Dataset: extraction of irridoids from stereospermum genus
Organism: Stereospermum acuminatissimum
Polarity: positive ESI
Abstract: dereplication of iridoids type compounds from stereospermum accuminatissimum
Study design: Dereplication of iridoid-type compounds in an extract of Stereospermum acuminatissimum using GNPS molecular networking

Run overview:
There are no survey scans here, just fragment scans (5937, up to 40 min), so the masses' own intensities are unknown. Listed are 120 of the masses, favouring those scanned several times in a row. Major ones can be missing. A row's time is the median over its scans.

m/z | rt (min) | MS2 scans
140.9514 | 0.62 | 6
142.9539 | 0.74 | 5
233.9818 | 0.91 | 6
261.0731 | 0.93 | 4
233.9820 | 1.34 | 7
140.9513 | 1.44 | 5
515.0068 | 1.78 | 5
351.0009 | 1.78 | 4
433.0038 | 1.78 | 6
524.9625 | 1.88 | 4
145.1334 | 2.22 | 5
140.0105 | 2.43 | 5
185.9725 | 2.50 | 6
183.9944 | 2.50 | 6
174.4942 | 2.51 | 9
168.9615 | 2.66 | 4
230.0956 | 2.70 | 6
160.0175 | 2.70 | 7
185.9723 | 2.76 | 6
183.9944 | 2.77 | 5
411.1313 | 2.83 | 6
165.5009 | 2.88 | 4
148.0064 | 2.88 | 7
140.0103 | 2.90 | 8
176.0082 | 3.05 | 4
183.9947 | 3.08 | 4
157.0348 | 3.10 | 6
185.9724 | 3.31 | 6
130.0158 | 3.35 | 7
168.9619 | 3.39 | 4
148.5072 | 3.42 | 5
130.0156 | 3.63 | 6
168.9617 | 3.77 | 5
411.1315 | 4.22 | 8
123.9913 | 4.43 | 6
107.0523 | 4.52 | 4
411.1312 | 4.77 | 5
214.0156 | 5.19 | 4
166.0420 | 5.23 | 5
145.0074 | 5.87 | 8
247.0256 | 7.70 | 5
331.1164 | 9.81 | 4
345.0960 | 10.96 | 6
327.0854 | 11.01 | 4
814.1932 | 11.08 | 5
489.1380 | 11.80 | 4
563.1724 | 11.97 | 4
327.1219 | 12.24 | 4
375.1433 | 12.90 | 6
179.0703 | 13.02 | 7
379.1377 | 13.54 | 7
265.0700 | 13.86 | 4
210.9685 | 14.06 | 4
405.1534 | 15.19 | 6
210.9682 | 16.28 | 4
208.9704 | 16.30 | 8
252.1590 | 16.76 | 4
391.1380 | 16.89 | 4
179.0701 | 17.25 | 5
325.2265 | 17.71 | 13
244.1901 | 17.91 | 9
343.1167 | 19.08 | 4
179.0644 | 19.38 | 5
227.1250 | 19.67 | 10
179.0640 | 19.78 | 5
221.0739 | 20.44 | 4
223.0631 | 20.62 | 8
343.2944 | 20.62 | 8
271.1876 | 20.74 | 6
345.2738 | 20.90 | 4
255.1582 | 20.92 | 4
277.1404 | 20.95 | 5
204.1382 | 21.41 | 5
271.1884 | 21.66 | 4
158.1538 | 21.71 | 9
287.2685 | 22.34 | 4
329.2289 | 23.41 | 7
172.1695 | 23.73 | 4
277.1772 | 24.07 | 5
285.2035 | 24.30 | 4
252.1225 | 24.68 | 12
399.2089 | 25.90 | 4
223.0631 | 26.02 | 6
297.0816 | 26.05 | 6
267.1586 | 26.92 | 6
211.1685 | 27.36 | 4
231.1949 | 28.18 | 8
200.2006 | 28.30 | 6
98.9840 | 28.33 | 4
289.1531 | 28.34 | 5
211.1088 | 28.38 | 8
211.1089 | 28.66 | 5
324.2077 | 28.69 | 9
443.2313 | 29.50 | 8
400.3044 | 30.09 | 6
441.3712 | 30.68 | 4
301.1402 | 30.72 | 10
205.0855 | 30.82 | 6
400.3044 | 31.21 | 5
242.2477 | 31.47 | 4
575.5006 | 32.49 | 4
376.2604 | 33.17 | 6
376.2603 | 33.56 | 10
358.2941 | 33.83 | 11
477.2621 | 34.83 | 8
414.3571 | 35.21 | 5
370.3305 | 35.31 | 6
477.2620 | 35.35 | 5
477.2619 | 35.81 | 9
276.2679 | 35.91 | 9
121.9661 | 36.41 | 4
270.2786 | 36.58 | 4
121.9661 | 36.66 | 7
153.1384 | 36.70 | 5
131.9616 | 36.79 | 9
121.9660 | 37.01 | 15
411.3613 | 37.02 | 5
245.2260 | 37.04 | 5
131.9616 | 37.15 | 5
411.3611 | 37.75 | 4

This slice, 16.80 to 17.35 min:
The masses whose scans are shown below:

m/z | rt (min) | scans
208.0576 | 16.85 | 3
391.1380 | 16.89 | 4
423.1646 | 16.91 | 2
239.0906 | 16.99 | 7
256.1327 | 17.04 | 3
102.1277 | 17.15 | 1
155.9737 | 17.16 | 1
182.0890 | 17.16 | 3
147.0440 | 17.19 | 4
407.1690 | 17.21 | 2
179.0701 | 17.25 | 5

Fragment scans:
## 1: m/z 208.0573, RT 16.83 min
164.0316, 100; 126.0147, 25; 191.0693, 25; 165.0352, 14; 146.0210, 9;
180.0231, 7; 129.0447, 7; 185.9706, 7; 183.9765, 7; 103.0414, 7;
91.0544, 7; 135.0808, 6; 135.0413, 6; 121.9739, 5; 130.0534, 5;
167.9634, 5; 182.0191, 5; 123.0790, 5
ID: Best ion formula, uncertain: C8H9F3NO2+. (p = 0.62).
Ranked candidates for C8H8F3NO2 [M+H]+:
- 2-{[4-(Trifluoromethyl)-2-pyridyl]oxy}ethan-1-ol, OCCOc1cc(C(F)(F)F)ccn1: 0.45
- not listed: 0.55

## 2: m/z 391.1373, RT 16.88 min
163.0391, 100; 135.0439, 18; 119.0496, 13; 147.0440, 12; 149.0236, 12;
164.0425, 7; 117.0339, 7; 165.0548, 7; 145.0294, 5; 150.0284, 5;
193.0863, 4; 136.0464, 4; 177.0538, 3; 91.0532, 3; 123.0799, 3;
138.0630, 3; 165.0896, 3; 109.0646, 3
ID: Likely formula C20H22O8 ([M+H]+, ion C20H23O8+). (p = 0.82)

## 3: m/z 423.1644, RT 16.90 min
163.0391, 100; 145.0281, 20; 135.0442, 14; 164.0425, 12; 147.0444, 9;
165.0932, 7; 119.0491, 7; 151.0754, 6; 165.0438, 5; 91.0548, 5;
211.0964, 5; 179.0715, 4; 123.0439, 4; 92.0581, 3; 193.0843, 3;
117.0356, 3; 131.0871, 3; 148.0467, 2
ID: Low-mass fragments fit 91.0548 C7H7+.

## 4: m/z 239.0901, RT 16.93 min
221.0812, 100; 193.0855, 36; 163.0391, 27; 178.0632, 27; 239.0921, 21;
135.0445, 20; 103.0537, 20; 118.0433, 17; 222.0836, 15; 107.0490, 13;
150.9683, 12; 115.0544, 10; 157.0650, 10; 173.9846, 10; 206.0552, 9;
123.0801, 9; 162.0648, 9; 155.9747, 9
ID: Ion formula C12H15O5+; adduct and structure open. (p = 1.00)

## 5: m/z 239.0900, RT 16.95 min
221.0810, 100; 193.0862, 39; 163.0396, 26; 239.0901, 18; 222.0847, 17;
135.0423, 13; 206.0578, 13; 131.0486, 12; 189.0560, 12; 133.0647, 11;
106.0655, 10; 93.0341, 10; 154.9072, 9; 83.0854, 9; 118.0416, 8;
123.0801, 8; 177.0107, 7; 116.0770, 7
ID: Ion formula C12H15O5+; adduct and structure open. (p = 0.97)

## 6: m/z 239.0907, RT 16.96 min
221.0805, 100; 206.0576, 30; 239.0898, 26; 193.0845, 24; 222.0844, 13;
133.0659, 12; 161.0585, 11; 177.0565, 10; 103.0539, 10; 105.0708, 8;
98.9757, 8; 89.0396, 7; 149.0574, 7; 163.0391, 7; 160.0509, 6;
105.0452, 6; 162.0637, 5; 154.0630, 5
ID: Ion formula C12H15O5+; adduct and structure open. (p = 1.00)

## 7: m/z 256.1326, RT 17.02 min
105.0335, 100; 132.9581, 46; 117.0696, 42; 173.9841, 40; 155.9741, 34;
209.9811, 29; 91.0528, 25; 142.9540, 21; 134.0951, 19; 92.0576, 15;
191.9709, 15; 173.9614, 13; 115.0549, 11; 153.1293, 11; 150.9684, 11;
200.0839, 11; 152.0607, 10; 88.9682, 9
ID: Ion formula C16H18NO2+; adduct and structure open.

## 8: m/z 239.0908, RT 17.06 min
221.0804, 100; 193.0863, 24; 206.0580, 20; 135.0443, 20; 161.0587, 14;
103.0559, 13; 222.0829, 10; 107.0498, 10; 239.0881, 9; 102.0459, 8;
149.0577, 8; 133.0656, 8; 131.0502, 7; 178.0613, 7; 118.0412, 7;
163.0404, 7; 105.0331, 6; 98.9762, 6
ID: Ion formula C12H15O5+; adduct and structure open. (p = 1.00)

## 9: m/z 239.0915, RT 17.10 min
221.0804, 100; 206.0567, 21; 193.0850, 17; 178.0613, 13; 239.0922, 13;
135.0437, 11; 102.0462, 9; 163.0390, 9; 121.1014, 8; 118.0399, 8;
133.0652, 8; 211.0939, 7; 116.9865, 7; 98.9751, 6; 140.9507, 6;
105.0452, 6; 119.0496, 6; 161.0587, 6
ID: Ion formula C12H15O5+; adduct and structure open. A better scan would help confirm this. (p = 0.98)

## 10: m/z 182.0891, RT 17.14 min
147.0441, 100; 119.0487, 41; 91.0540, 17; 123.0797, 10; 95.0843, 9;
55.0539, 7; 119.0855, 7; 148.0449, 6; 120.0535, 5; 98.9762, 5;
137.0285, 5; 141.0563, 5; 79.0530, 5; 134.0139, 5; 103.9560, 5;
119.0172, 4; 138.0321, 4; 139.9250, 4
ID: Low-mass fragments fit 119.0855 C9H11+, 55.0539 C4H7+.

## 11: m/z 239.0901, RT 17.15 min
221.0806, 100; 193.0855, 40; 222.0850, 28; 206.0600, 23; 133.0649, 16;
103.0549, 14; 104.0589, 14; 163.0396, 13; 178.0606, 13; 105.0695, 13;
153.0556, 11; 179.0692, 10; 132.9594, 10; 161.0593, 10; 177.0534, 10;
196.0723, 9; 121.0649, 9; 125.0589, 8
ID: Peaks explained: 221.0806 C12H13O4+, 193.0855 C11H13O3+. Ion formula C12H15O5+; adduct and structure open. (p = 0.99)

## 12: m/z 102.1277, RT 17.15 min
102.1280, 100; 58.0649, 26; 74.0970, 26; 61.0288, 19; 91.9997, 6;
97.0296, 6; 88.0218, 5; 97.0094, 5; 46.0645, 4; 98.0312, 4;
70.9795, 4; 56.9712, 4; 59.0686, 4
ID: Assigned product ions: 74.0970 C4H12N+, 58.0649 C3H8N+, 46.0645 C2H8N+. Tentatively Triethylamine, CCN(CC)CC (C6H15N, [M+H]+). (p = 0.69). Likely class: Organonitrogen compounds.
Ranked candidates for C6H15N [M+H]+:
- Triethylamine, CCN(CC)CC: 0.69
- not listed: 0.31

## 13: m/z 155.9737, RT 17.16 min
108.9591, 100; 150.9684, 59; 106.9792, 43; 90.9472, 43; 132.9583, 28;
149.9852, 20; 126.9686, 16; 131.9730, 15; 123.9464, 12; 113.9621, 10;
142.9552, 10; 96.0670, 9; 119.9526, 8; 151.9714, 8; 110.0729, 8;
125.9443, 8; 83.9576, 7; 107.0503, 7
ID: Reads as inorganic or metal-containing ion. (p = 0.80)

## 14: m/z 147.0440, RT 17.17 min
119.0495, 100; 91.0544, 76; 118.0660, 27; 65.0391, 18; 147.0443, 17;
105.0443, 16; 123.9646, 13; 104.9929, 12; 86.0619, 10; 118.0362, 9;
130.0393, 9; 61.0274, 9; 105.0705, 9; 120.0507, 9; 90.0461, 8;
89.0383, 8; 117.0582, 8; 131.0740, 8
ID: Assigned ions: 119.0495 C8H7O+, 91.0544 C7H7+, 89.0383 C7H5+, 65.0391 C5H5+. Ion formula C9H7O2+; adduct and structure open. May be an in-source fragment. (p = 0.97)

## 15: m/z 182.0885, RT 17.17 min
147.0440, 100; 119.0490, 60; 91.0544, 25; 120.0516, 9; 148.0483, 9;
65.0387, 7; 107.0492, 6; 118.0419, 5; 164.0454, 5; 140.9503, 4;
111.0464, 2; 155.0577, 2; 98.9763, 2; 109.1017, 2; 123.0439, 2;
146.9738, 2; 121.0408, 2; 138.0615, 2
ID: Unknown.

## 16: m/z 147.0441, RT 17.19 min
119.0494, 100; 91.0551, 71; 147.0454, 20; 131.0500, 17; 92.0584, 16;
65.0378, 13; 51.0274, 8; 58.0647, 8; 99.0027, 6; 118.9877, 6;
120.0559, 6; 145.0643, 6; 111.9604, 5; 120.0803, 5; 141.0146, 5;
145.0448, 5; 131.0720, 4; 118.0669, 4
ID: Ion formula C9H7O2+; adduct and structure open. A better scan would help confirm this. (p = 0.95)

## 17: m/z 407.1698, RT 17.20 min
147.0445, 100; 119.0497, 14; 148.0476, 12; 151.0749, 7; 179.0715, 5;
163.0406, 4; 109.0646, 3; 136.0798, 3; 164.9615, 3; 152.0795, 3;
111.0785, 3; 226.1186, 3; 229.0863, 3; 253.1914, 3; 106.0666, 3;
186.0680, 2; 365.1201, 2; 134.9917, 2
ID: Best ion formula, uncertain: C22H23N4O4+. (p = 0.54)

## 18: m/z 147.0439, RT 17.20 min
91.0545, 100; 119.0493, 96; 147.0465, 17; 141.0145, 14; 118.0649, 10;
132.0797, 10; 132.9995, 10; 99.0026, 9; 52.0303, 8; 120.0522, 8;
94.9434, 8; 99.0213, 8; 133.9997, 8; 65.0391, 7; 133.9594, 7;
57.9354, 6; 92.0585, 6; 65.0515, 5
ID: Fragment formulas: 119.0493 C8H7O+, 91.0545 C7H7+, 65.0391 C5H5+. Ion formula C9H7O2+; adduct and structure open. May be an in-source fragment. (p = 1.00)

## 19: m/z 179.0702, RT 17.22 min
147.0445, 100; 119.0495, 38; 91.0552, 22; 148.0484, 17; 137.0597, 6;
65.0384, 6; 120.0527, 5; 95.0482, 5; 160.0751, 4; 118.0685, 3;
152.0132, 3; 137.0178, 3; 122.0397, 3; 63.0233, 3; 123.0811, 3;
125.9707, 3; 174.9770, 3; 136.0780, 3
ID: Tentatively Methyl 4-hydroxycinnamate, COC(=O)C=Cc1ccc(O)cc1 (C10H10O3, [M+H]+). A better scan would help confirm this. (p = 0.64).
Ranked candidates for C10H10O3 [M+H]+:
- Methyl 4-hydroxycinnamate, COC(=O)C=Cc1ccc(O)cc1: 0.64
- not listed: 0.36

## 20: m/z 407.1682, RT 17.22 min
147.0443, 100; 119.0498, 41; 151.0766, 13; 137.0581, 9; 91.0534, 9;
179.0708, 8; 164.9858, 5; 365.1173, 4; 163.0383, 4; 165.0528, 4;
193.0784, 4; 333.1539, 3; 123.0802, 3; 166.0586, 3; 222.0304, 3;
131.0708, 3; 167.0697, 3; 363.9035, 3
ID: Likely formula C21H26O8 ([M+H]+, ion C21H27O8+). (p = 0.87)

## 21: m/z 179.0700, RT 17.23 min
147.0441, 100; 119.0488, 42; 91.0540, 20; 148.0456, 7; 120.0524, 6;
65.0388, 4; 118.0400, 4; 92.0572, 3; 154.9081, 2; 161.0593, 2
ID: Peaks explained: 147.0441 C9H7O2+, 119.0488 C8H7O+, 91.0540 C7H7+. Tentatively Methyl 4-hydroxycinnamate, COC(=O)C=Cc1ccc(O)cc1 or a related isomer (C10H10O3, [M+H]+). (p = 0.63).
Ranked candidates for C10H10O3 [M+H]+:
- Methyl 4-hydroxycinnamate, COC(=O)C=Cc1ccc(O)cc1: 0.33
- not listed: 0.67

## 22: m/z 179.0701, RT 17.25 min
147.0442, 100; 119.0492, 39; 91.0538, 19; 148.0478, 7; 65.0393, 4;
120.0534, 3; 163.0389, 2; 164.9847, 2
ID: Peaks explained: 147.0442 C9H7O2+, 119.0492 C8H7O+, 91.0538 C7H7+, 65.0393 C5H5+. Likely Methyl 4-hydroxycinnamate, COC(=O)C=Cc1ccc(O)cc1 or a close isomer (C10H10O3, [M+H]+). (p = 0.73). Likely class: Cinnamic acids and derivatives.
Ranked candidates for C10H10O3 [M+H]+:
- Methyl 4-hydroxycinnamate, COC(=O)C=Cc1ccc(O)cc1: 0.32
- methyl (2E)-3-(3-hydroxyphenyl)acrylate, COC(=O)C=Cc1cccc(O)c1: 0.04
- not listed: 0.64

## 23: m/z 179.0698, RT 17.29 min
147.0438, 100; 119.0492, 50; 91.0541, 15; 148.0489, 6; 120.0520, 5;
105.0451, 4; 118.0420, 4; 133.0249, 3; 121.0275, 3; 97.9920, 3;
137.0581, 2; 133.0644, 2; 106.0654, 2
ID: Tentatively Methyl 4-hydroxycinnamate, COC(=O)C=Cc1ccc(O)cc1 or a related isomer (C10H10O3, [M+H]+). (p = 0.63).
Ranked candidates for C10H10O3 [M+H]+:
- Methyl 4-hydroxycinnamate, COC(=O)C=Cc1ccc(O)cc1: 0.33
- not listed: 0.67

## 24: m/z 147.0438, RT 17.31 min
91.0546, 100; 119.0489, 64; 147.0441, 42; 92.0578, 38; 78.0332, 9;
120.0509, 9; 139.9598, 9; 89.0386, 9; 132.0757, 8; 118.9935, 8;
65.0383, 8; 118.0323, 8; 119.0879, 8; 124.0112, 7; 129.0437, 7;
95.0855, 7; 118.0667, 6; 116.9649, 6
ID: Assigned ions: 119.0489 C8H7O+, 91.0546 C7H7+, 89.0386 C7H5+. Ion formula C9H7O2+; adduct and structure open. May be an in-source fragment. (p = 1.00)

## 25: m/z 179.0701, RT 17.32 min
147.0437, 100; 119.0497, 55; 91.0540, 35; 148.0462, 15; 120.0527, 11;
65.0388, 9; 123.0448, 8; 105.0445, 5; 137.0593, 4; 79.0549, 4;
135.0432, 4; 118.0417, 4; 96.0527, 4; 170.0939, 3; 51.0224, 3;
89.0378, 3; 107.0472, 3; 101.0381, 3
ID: Tentatively Methyl 4-hydroxycinnamate, COC(=O)C=Cc1ccc(O)cc1 or a related isomer (C10H10O3, [M+H]+). (p = 0.62).
Ranked candidates for C10H10O3 [M+H]+:
- Methyl 4-hydroxycinnamate, COC(=O)C=Cc1ccc(O)cc1: 0.32
- not listed: 0.68

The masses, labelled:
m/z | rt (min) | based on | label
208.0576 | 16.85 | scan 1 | tentatively C8H9F3NO2+
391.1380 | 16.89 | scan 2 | probably C20H22O8 [M+H]+
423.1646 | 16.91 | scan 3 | unknown
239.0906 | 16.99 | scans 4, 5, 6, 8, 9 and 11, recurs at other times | C12H15O5+ (perhaps background, or a peak's tail)
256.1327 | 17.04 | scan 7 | probably C16H18NO2+
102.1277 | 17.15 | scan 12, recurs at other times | tentatively Triethylamine, C6H15N [M+H]+, usually a lab contaminant (perhaps background, or a peak's tail)
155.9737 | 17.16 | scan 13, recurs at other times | probably an inorganic or metal-containing ion (perhaps background, or a peak's tail)
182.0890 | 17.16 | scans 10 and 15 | unknown
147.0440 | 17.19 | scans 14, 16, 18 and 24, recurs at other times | C9H7O2+ (perhaps background, or a peak's tail)
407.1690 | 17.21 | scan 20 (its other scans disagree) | probably C21H26O8 [M+H]+
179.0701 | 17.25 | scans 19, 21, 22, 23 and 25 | likely Methyl 4-hydroxycinnamate or an isomer, C10H10O3 [M+H]+